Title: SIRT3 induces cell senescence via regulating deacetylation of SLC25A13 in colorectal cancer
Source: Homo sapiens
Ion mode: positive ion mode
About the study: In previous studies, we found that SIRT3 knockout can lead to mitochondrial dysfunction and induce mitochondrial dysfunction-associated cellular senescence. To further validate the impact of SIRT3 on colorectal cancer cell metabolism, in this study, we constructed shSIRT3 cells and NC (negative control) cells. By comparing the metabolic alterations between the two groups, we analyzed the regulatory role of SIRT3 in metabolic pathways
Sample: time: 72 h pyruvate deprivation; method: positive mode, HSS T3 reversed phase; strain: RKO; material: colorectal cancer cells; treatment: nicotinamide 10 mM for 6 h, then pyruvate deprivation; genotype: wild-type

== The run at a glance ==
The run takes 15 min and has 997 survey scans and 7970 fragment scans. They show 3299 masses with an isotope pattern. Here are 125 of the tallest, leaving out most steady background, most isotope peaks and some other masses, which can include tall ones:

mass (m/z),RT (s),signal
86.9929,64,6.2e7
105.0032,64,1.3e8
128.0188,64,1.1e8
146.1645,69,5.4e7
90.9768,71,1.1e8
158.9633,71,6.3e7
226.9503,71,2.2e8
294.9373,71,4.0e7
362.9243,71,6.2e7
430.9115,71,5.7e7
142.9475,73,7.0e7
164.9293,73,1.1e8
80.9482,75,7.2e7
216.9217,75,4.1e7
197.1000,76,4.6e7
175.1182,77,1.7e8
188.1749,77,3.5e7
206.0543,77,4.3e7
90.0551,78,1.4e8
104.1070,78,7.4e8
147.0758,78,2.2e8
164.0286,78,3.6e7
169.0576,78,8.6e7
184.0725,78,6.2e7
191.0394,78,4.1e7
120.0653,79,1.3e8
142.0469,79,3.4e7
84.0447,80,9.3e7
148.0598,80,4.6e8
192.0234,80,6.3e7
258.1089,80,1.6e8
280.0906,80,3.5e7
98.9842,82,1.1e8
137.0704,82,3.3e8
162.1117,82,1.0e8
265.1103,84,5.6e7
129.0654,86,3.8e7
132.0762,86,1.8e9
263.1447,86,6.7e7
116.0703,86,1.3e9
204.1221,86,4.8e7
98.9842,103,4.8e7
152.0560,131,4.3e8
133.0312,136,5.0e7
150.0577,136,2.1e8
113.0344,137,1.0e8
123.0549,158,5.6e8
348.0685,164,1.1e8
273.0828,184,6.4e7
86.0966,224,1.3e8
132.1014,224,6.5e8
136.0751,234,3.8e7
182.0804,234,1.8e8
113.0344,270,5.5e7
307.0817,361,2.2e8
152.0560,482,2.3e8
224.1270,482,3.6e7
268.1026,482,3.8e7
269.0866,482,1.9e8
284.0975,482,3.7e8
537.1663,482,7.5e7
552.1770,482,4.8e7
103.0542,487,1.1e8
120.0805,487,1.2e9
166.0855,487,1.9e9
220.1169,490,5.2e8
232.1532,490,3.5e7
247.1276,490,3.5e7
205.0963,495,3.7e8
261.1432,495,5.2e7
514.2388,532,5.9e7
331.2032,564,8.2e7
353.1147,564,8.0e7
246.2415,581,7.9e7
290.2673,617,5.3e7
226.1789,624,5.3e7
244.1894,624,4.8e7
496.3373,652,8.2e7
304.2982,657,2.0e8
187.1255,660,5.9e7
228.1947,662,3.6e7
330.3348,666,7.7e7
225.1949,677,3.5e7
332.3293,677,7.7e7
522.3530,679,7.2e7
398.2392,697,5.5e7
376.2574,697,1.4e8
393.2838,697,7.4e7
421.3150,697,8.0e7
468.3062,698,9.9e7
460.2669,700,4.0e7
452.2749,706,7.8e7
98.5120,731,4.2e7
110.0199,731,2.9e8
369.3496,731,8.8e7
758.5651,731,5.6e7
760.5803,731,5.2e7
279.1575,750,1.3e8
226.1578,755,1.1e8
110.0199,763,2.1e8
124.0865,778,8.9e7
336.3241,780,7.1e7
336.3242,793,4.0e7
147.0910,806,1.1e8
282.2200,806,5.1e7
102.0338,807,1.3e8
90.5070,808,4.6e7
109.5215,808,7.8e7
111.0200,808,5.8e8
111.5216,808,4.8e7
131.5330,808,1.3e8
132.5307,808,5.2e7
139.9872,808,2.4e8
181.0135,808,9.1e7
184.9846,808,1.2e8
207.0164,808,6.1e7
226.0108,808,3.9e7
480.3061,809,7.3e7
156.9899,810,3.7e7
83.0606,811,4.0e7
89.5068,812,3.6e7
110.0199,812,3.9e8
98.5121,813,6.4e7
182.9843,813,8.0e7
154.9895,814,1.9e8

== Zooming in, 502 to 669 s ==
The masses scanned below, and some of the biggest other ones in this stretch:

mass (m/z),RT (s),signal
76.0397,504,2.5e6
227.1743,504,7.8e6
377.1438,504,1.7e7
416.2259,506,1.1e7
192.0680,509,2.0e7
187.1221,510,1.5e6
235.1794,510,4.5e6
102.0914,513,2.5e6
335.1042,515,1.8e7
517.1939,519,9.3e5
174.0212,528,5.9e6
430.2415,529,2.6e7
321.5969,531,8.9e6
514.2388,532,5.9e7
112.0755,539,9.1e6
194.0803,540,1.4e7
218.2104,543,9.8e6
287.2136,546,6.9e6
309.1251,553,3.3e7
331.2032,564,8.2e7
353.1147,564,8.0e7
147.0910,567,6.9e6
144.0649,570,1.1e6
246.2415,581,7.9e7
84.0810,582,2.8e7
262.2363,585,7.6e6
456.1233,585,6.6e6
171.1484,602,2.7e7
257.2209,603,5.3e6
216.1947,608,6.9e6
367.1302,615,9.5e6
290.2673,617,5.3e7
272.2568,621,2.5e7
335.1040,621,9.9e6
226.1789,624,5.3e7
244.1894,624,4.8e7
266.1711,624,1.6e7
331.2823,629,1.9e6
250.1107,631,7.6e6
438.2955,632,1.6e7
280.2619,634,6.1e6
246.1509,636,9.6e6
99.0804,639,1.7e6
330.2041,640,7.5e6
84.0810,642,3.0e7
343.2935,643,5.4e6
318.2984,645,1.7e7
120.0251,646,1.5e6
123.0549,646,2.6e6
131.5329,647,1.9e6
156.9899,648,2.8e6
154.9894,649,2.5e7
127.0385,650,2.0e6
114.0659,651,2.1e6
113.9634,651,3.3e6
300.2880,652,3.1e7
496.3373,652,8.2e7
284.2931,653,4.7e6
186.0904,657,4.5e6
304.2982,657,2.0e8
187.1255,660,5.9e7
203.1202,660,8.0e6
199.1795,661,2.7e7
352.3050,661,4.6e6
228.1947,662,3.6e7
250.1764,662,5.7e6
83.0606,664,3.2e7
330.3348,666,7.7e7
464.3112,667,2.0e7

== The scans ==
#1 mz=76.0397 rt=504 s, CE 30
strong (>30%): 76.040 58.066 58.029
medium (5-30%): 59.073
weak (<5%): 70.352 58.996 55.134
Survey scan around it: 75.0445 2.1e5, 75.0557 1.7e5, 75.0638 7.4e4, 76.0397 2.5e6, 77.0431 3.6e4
Ion formula probably C2H6NO2+.

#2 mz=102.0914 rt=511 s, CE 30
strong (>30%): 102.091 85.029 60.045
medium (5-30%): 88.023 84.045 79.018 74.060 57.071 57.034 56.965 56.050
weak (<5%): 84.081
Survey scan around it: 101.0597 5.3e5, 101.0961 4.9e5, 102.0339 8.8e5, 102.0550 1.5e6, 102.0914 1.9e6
Composition C5H12NO+; not identified further. The spectrum may be mixed.

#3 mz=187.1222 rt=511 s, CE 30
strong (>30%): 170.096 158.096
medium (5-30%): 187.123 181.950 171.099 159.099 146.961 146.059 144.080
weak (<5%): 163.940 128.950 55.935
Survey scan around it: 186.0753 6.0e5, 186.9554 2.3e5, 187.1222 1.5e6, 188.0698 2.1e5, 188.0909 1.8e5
Ion C12H15N2+, likely [M+H]+ of C12H14N2; structure open. This spectrum alone may not be enough to confirm it.
Chance of each structure for C12H14N2 [M+H]+: Tetrahydroharman, CC1NCCc2c1[nH]c1ccccc21: 0.25; 1-methyl-2,3,4,5-tetrahydro-1H-pyrido[4,3-b]indole, CC1NCCc2[nH]c3ccccc3c21: 0.04; other: 0.71
Annotated peaks: 187.123: C12H15N2+ precursor; 170.096: C12H12N+ (NH3 lost); 158.096: C11H12N+ (CH3N lost); 144.080: C10H10N+ (C2H5N lost)

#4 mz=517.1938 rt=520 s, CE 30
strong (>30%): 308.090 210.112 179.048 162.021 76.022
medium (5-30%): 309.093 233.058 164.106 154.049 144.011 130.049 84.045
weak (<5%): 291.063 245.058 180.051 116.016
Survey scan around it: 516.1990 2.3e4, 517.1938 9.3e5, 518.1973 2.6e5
Ion formula probably C21H33N4O9S+.
Annotated peaks: 308.090: C15H16O7+•; 291.063: C10H15N2O6S+; 210.112: C11H16NO3+; 164.106: C10H14NO+; 154.049: C7H8NO3+; 144.011: C5H6NO2S+; 130.049: C5H8NO3+; 116.016: C4H6NOS+; 84.045: C4H6NO+; 76.022: C2H6NS+

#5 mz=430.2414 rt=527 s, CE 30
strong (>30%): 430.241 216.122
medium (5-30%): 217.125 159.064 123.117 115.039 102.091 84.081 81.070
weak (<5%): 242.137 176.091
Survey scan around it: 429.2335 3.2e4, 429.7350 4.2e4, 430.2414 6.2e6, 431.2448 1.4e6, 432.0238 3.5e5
Likely COC(=O)CCC(=O)OCCN1C(C)(C)CC(OC(=O)CCC(=O)OC)CC1(C)C (C21H35NO8, [M+H]+).
Chance of each structure for C21H35NO8 [M+H]+: COC(=O)CCC(=O)OCCN1C(C)(C)CC(OC(=O)CCC(=O)OC)CC1(C)C: 0.78; other: 0.22
Annotated peaks: 430.241: C21H36NO8+ precursor; 216.122: C10H18NO4+; 176.091: C7H14NO4+; 159.064: C7H11O4+; 123.117: C9H15+; 115.039: C5H7O3+; 102.091: C5H12NO+; 84.081: C5H10N+ tetrahydropyridinium (piperidine type); 81.070: C6H9+

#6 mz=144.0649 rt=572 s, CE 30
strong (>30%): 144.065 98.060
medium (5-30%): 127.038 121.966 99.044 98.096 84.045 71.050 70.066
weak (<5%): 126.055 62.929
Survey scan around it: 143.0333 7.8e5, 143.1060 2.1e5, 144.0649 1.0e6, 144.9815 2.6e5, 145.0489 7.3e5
Composition C6H10NO3+; not identified further.
Annotated peaks: 144.065: C6H10NO3+ precursor; 127.038: C6H7O3+ (NH3 lost); 126.055: C6H8NO2+ (H2O lost); 99.044: C5H7O2+ (CH3NO lost); 98.060: C5H8NO+ (CH2O2 lost); 84.045: C4H6NO+ (C2H4O2 lost); 71.050: C4H7O+ (C2H3NO2 lost); 70.066: C4H8N+ (C2H2O3 lost)

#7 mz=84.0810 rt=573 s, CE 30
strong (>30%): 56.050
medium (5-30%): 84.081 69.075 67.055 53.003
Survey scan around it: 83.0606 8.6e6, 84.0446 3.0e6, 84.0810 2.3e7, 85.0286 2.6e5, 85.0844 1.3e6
Composition C5H10N+; not identified further.
Chance of each structure for C5H9N [M+H]+: Pentanenitrile, CCCCC#N: 0.31; 2-methyl-3-methylideneazetidine, C=C1CNC1C: 0.04; other: 0.65
Annotated peaks: 84.081: C5H10N+ precursor; 67.055: C5H7+ (NH3 lost); 56.050: C3H6N+ (C2H4 lost)

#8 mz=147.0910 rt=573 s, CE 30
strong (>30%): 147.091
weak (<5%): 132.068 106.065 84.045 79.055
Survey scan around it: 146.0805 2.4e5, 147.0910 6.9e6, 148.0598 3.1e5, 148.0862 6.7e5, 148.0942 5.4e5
Composition C9H11N2+; not identified further.
Annotated peaks: 147.091: C9H11N2+ precursor; 132.068: C8H8N2+•; 106.065: C7H8N+ (C2H3N lost); 79.055: C6H7+ (C3H4N2 lost)

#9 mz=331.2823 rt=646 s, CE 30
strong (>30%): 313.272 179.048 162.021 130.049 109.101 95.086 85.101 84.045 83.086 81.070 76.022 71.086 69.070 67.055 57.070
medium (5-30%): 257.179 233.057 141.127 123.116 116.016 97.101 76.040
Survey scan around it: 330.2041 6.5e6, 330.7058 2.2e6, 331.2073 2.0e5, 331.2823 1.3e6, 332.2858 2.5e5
Composition C19H39O4+; not identified further. The spectrum may be mixed.
Annotated peaks: 313.272: C19H37O3+ (H2O lost); 141.127: C9H17O+ (C10H22O3 lost); 123.116: C9H15+; 109.101: C8H13+; 97.101: C7H13+; 95.086: C7H11+; 85.101: C6H13+; 83.086: C6H11+; 81.070: C6H9+; 71.086: C5H11+; 69.070: C5H9+; 67.055: C5H7+; 57.070: C4H9+

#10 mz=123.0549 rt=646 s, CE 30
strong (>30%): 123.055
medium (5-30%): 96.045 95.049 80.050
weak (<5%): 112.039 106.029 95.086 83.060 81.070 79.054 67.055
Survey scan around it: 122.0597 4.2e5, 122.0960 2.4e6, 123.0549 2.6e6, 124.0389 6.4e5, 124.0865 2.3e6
Tentatively Nicotinamide, NC(=O)c1cccnc1 (C6H6N2O, [M+H]+).
Chance of each structure for C6H6N2O [M+H]+: Nicotinamide, NC(=O)c1cccnc1: 0.57; other: 0.43
Annotated peaks: 123.055: C6H7N2O+ precursor; 106.029: C6H4NO+ (NH3 lost); 96.045: C5H6NO+ (HCN lost); 80.050: C5H6N+ (HNCO lost); 67.055: C5H7+ (CN2O lost)

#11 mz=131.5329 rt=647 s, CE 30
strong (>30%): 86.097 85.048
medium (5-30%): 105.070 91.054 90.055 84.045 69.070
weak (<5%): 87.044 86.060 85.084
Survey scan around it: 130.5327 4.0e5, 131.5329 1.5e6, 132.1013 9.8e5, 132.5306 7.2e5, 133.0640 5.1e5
Unassigned. The spectrum may be mixed.

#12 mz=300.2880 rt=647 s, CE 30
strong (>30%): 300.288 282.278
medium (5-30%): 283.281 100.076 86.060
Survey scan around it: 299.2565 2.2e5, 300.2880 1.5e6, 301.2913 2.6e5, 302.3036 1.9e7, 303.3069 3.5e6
Composition C18H38NO2+; not identified further.

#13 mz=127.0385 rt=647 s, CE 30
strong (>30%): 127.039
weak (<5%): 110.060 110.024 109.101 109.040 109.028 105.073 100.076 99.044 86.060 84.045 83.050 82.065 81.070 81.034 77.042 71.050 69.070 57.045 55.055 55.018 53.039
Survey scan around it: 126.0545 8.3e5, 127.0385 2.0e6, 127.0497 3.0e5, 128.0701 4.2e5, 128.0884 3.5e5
Composition C6H7O3+; not identified further.

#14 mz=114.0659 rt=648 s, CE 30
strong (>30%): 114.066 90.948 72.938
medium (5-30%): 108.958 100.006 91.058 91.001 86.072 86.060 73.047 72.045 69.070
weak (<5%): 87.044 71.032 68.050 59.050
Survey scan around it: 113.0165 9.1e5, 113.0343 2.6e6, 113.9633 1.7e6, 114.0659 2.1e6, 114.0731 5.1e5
Ion formula probably C4H8N3O+. This spectrum alone may not be enough to confirm it. The spectrum may be mixed.

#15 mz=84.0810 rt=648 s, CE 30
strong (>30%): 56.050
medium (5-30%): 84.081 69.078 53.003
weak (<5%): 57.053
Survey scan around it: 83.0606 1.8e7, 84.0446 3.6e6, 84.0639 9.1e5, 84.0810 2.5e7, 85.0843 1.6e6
Ion formula probably C5H10N+.
Chance of each structure for C5H9N [M+H]+: Pentanenitrile, CCCCC#N: 0.11; N-ethylcyclopropen-1-amine, CCNC1=CC1: 0.04; other: 0.85
Annotated peaks: 84.081: C5H10N+ precursor; 56.050: C3H6N+ (C2H4 lost)

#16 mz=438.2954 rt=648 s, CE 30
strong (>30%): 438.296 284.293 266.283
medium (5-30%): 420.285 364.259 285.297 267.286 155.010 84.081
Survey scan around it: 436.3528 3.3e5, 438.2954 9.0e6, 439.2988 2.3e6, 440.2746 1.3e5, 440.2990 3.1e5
Composition C21H45NO6P+; not identified further.

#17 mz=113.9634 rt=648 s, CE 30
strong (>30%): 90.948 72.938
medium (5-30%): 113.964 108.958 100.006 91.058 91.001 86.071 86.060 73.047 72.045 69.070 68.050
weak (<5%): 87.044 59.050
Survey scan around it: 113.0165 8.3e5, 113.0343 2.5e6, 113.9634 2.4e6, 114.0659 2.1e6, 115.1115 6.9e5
Unassigned. The spectrum may be mixed.

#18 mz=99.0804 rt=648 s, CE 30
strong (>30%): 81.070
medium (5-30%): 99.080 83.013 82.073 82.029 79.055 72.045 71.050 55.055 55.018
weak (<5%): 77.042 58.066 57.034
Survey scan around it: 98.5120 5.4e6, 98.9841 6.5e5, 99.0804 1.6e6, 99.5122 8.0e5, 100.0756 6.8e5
Ion C6H11O+, likely [M+H]+ of C6H10O; structure open. The spectrum may be mixed.
Chance of each structure for C6H10O [M+H]+: Cyclohexanone, O=C1CCCCC1: 0.25; 3-methylcyclopentanone, CC1CCC(=O)C1: 0.08; 4-hexen-3-one, CC=CC(=O)CC: 0.07; other: 0.60
Annotated peaks: 99.080: C6H11O+ precursor; 81.070: C6H9+ (H2O lost); 71.050: C4H7O+ (C2H4 lost); 57.034: C3H5O+ (C3H6 lost); 55.055: C4H7+ (C2H4O lost); 55.018: C3H3O+ (C3H8 lost)

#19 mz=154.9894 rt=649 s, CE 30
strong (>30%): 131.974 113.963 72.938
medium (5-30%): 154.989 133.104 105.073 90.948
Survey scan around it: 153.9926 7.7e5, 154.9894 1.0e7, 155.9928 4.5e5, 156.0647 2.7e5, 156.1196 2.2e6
Likely inorganic or metal-containing ion.

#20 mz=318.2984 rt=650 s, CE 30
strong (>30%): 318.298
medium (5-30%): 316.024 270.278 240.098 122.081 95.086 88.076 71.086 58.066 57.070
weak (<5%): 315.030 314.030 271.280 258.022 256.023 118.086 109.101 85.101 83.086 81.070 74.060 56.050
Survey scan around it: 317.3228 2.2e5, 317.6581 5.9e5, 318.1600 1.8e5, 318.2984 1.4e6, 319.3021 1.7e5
Low-mass fragments fit 122.081 C4H12NO3+, 118.086 C5H12NO2+, 109.101 C8H13+, 95.086 C7H11+, 88.076 C4H10NO+, 85.101 C6H13+, 83.086 C6H11+, 81.070 C6H9+, 74.060 C3H8NO+, 71.086 C5H11+.

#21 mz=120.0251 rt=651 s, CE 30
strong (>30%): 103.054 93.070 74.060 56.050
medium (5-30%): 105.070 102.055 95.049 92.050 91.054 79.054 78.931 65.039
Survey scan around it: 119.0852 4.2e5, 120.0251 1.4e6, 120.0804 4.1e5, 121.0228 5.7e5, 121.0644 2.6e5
No annotation.

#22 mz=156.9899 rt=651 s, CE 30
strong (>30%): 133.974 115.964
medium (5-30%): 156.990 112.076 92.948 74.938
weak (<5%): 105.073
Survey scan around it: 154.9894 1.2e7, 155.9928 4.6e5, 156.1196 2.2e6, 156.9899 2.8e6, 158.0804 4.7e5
Likely inorganic or metal-containing ion. This scan alone may not settle the call.

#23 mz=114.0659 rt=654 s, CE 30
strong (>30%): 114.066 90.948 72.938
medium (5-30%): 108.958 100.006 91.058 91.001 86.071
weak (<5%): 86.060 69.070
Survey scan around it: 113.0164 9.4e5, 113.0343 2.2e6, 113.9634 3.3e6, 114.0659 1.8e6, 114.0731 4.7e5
Ion formula probably C4H8N3O+. This spectrum alone may not be enough to confirm it. Much of the strong signal is not assigned to this ion. The spectrum may be mixed.

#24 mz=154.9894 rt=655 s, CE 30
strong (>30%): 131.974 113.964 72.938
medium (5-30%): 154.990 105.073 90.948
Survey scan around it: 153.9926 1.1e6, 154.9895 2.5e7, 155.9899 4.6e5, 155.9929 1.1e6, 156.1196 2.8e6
Likely inorganic or metal-containing ion.

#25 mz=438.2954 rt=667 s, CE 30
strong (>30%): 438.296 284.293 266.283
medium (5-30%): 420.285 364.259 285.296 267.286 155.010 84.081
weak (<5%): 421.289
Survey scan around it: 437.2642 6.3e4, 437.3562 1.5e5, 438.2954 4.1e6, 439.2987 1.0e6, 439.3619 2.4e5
Composition C21H45NO6P+; not identified further.

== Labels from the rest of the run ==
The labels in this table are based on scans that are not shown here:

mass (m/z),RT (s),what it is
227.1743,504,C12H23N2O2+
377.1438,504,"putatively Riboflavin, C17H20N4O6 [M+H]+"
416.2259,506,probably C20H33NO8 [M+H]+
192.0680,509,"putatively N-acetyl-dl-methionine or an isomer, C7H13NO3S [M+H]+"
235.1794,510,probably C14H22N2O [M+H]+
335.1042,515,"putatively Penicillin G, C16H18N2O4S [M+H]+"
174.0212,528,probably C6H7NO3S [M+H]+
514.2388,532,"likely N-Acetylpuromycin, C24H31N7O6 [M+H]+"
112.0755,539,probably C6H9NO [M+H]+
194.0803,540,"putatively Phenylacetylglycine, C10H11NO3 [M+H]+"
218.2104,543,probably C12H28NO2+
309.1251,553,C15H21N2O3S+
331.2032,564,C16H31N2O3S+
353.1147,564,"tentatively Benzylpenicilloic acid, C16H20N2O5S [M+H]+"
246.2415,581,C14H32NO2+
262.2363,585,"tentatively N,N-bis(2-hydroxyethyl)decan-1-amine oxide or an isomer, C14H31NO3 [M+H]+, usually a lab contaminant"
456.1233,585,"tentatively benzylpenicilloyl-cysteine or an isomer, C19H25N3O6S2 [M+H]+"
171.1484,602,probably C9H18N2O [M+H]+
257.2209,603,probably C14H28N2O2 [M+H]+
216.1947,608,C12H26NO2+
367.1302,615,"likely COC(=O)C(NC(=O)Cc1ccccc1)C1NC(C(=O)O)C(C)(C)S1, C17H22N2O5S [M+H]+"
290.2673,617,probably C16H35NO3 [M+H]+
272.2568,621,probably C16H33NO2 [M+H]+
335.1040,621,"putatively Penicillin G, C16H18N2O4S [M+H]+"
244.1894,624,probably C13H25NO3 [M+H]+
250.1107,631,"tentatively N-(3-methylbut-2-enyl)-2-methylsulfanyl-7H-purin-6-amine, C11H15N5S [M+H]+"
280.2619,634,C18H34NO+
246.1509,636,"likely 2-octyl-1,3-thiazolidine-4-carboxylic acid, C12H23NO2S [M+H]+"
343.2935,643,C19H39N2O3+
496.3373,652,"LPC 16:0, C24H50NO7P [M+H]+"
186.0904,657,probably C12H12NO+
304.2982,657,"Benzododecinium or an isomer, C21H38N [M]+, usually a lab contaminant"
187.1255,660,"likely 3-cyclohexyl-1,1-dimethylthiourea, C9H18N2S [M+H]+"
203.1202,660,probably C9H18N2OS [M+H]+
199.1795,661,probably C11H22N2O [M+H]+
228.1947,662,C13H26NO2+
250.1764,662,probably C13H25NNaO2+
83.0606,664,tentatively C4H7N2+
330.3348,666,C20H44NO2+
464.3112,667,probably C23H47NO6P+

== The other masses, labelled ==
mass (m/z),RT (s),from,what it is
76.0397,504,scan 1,tentatively C2H6NO2+
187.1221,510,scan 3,probably C12H14N2 [M+H]+
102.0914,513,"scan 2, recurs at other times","probably C5H12NO+ (the spectrum may be mixed) (perhaps background, or a peak's tail)"
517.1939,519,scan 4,tentatively C21H33N4O9S+
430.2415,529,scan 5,"likely COC(=O)CCC(=O)OCCN1C(C)(C)CC(OC(=O)CCC(=O)OC)CC1(C)C, C21H35NO8 [M+H]+, usually a lab contaminant"
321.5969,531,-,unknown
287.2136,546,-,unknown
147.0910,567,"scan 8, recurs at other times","C9H11N2+ (perhaps background, or a peak's tail)"
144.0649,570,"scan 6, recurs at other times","C6H10NO3+ (perhaps background, or a peak's tail)"
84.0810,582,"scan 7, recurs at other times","C5H10N+ (perhaps background, or a peak's tail)"
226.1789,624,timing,probably [M+H-H2O]+ of the molecule that gives 244.1894 (C13H25NO3)
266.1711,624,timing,probably [M+Na]+ of the molecule that gives 244.1894 (C13H25NO3)
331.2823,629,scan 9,C19H39O4+ (the spectrum may be mixed)
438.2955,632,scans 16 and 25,probably C21H45NO6P+
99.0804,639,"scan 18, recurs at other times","probably C6H10O [M+H]+ (the spectrum may be mixed) (perhaps background, or a peak's tail)"
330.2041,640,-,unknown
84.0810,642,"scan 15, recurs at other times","tentatively C5H10N+ (perhaps background, or a peak's tail)"
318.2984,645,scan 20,unknown
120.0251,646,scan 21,unknown
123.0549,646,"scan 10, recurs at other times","tentatively Nicotinamide, C6H6N2O [M+H]+ (perhaps background, or a peak's tail)"
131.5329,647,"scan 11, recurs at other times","unknown (perhaps background, or a peak's tail)"
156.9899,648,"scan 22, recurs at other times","probably an inorganic or metal-containing ion (perhaps background, or a peak's tail)"
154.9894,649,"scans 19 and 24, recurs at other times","probably an inorganic or metal-containing ion (perhaps background, or a peak's tail)"
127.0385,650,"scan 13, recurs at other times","probably C6H7O3+ (perhaps background, or a peak's tail)"
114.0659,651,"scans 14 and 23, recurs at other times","tentatively C4H8N3O+ (the spectrum may be mixed) (perhaps background, or a peak's tail)"
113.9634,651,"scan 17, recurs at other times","unknown (perhaps background, or a peak's tail)"
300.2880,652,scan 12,probably C18H38NO2+
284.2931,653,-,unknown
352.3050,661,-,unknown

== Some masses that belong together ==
- At 624 s, 3 masses probably come from one molecule, C13H25NO3: 244.1894 [M+H]+, 266.1711 [M+Na]+ and 226.1789 [M+H-H2O]+.